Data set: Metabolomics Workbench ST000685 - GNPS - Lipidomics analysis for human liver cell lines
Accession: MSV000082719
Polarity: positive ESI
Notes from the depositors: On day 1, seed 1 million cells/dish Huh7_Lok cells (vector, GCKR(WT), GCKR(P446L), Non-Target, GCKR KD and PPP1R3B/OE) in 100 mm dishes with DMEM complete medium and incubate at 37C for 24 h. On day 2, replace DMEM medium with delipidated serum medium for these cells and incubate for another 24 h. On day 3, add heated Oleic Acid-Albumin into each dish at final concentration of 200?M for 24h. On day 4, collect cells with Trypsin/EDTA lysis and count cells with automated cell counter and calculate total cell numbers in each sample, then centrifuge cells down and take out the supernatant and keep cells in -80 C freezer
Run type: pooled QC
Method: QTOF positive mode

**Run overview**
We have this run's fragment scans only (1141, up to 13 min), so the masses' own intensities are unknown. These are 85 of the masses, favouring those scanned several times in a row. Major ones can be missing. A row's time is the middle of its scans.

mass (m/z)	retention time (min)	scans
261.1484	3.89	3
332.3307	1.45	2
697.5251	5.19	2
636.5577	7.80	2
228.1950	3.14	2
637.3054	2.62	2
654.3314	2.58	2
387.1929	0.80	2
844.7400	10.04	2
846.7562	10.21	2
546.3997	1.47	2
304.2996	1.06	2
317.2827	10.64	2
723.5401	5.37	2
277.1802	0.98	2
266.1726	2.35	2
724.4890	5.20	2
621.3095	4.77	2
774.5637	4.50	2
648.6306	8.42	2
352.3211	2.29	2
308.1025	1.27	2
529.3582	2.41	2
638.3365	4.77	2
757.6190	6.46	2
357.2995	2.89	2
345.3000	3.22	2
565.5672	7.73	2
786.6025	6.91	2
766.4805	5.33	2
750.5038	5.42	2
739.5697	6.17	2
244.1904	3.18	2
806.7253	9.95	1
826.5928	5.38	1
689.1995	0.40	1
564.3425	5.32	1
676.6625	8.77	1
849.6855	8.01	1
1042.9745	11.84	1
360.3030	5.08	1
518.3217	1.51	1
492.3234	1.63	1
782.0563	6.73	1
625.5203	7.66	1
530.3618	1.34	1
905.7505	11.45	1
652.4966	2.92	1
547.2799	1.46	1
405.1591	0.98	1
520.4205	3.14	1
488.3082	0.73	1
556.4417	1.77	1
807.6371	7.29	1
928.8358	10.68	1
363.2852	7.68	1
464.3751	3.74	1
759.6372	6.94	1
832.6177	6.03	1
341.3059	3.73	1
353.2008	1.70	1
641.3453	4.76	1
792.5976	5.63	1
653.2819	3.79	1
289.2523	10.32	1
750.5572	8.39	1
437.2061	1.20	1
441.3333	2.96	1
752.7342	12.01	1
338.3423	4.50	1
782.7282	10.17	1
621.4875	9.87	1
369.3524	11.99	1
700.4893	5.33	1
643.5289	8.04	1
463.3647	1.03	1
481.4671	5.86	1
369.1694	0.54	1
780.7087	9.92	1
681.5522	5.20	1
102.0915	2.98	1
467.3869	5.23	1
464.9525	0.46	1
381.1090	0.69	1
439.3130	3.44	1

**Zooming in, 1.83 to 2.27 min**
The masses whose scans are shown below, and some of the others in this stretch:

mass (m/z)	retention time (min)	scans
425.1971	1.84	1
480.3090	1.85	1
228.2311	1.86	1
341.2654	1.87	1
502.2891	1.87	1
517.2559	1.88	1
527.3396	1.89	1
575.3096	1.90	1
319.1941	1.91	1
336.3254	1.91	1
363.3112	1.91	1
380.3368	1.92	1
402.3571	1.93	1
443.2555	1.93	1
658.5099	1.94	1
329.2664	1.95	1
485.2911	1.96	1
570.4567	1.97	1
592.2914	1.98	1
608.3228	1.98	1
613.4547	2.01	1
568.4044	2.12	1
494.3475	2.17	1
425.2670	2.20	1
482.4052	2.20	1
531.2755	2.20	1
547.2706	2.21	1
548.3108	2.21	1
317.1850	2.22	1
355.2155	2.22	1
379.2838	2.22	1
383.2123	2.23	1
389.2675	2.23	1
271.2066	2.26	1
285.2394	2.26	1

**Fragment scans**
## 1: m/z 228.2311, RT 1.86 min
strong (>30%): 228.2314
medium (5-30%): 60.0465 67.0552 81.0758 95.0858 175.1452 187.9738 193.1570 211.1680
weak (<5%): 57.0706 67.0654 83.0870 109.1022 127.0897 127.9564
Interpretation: Fragments with one fitting formula: 57.0706 C4H9+.

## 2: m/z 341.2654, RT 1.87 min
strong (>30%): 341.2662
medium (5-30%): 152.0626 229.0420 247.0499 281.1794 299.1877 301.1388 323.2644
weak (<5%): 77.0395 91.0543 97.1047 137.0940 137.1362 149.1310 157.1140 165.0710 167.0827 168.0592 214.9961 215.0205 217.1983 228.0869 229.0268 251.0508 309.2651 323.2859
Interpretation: Fragments with one fitting formula: 91.0543 C7H7+, 77.0395 C6H5+.

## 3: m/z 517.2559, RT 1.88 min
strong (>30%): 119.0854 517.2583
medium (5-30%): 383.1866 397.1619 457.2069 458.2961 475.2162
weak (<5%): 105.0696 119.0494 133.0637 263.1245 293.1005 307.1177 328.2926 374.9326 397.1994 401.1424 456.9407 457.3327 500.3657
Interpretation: Fragments with one fitting formula: 119.0854 C9H11+, 105.0696 C8H9+.

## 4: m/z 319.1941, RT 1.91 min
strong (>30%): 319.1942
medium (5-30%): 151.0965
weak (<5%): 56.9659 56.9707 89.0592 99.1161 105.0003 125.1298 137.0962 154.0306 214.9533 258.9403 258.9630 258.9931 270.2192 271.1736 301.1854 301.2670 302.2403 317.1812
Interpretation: Fragments with one fitting formula: 99.1161 C7H15+, 89.0592 C4H9O2+. Often a marker: 89.0592 (polyethylene glycol unit); isomers are possible.

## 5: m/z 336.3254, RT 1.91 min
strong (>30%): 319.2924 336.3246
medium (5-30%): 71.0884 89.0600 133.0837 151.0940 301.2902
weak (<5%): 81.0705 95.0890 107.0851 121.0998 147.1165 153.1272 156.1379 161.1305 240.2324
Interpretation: Best ion formula, uncertain: C22H42NO+.

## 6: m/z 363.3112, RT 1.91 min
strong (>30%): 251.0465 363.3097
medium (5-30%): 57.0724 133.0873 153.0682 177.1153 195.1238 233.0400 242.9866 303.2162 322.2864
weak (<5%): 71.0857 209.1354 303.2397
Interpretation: The ion is C20H43O5+. This ion alone may not settle the call.

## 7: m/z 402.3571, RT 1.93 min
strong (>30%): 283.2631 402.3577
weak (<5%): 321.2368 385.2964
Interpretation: Candidate ion formulas, none certain: C23H48NO4+ 0.11.

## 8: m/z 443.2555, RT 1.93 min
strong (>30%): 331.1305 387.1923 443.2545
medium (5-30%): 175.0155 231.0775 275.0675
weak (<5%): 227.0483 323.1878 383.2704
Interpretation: Losses from the precursor: C4H8 to 387.1923. Candidate ion formulas, none certain: C23H40O6P+ 0.62. The first would be C23H39O6P as [M+H]+. Assuming C23H40O6P+: assigned product ions: 387.1923 C19H32O6P+, 331.1305 C15H24O6P+, 275.0675 C11H16O6P+, 231.0775 C10H16O4P+, 175.0155 C6H8O4P+.

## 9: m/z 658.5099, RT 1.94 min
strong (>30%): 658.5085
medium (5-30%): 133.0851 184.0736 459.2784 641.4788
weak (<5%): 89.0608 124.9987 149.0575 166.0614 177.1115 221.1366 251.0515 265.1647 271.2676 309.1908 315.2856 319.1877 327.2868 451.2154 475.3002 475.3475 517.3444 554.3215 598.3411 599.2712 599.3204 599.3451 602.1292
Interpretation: Losses from the precursor: NH3 to 641.4788. Fragments with one fitting formula: 89.0608 C4H9O2+.

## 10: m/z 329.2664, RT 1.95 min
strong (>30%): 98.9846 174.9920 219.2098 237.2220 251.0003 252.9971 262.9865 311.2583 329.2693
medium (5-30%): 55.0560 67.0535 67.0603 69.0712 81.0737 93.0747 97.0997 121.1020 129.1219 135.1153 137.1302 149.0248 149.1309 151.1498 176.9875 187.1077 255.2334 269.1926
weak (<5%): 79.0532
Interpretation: Fragments with one fitting formula: 121.1020 C9H13+, 97.0997 C7H13+, 69.0712 C5H9+.

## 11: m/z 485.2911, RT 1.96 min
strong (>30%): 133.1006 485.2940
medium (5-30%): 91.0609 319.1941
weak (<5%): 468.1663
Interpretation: [M+H]+ of C29H40O6, probably CCCc1ccc(C2OC(C(O)CO)C3OC(c4ccc(CCC)cc4)OC(CCC)C3O2)cc1. A better scan would help confirm this. Confidence 0.76.
Annotated peaks:
485.2940 C29H41O6+ precursor
133.1006 C10H13+
Candidates for C29H40O6 [M+H]+, with the chance of each:
CCCc1ccc(C2OC(C(O)CO)C3OC(c4ccc(CCC)cc4)OC(CCC)C3O2)cc1: 0.76
none of these: 0.24

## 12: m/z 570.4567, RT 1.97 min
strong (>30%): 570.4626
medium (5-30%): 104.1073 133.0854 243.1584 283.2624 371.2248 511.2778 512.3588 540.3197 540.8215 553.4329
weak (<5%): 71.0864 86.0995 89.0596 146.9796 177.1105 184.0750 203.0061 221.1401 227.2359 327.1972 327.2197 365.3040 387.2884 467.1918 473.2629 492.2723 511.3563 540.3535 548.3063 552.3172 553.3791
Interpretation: Best ion formula, uncertain: C29H64NO9+.

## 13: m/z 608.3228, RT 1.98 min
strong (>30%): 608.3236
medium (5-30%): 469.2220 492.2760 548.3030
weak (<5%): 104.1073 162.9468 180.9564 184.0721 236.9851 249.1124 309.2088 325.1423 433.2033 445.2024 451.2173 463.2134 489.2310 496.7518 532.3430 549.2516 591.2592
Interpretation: Losses from the precursor: C2H4O2 to 548.3030. Fragments with one fitting formula: 104.1073 C5H14NO+. Often a marker: 104.1073 (choline); isomers are possible. Candidate ion formulas, none certain: C35H46NO8+ 0.22.

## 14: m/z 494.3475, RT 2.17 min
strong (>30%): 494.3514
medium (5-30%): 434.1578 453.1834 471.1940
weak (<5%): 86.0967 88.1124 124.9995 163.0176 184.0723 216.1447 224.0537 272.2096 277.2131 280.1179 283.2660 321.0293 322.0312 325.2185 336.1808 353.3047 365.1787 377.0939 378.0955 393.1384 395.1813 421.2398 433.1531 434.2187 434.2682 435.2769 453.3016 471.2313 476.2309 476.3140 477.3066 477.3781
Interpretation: Fragments with one fitting formula: 88.1124 C5H14N+, 86.0967 C5H12N+.

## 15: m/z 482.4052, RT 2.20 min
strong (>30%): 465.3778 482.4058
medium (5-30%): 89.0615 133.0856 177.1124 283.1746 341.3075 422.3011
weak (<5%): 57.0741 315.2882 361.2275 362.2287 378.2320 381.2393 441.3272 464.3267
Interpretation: Best ion formula, uncertain: C25H56NO7+. This spectrum alone may not be enough to confirm it. Confidence 0.65.
Annotated peaks:
482.4058 C25H56NO7+ precursor
465.3778 C25H53O7+ (loss of NH3)
283.1746 C12H27O7+
Candidates for C25H52O7 [M+NH4]+, with the chance of each:
CCCCCCCCCCCCCOCCOCCOCCOCCOCCOCCO: 0.13
CCCCCCCCCCCC(C)OCCOCCOCCOCCOCCOCCO (in silico): 0.04
none of these: 0.83

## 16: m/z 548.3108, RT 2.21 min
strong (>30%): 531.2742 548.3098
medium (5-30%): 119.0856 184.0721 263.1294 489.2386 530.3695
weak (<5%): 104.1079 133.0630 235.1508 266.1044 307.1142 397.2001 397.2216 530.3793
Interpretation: Losses from the precursor: C3H9N to 489.2386. Fragments with one fitting formula: 119.0856 C9H11+, 104.1079 C5H14NO+.

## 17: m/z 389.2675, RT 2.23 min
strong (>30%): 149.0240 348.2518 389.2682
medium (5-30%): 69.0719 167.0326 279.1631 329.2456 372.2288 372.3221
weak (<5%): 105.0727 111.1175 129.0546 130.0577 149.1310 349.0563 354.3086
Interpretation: Ion C24H37O4+, likely [M+H]+ of C24H36O4; structure open.

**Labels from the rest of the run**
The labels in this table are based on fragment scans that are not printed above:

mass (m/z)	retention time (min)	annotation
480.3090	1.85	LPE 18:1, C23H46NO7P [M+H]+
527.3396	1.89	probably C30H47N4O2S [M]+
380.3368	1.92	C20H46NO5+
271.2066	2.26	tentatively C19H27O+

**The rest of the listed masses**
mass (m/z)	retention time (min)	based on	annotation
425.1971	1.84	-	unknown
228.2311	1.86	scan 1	unknown
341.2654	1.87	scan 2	unknown
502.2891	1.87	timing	probably [M+Na]+ of the molecule that gives 480.3090 (LPE 18:1)
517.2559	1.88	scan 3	unknown
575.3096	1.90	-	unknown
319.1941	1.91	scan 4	unknown
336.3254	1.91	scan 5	tentatively C22H42NO+
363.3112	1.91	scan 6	probably C20H43O5+
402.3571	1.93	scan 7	unknown
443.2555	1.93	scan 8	unknown
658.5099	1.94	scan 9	unknown
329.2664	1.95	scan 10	unknown
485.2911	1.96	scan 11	likely CCCc1ccc(C2OC(C(O)CO)C3OC(c4ccc(CCC)cc4)OC(CCC)C3O2)cc1, C29H40O6 [M+H]+
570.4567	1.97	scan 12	tentatively C29H64NO9+
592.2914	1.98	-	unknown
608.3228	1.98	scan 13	unknown
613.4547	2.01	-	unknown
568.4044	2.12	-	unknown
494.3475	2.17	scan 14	unknown
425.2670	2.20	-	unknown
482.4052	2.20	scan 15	tentatively C25H56NO7+
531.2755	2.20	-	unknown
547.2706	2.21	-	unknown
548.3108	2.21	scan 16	unknown
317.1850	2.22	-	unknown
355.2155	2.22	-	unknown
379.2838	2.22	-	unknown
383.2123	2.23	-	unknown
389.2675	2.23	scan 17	probably C24H36O4 [M+H]+
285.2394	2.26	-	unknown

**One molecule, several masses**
- At 1.85 min, 2 masses probably come from one molecule, LPE 18:1 (C23H46NO7P): 480.3090 [M+H]+ and 502.2891 [M+Na]+.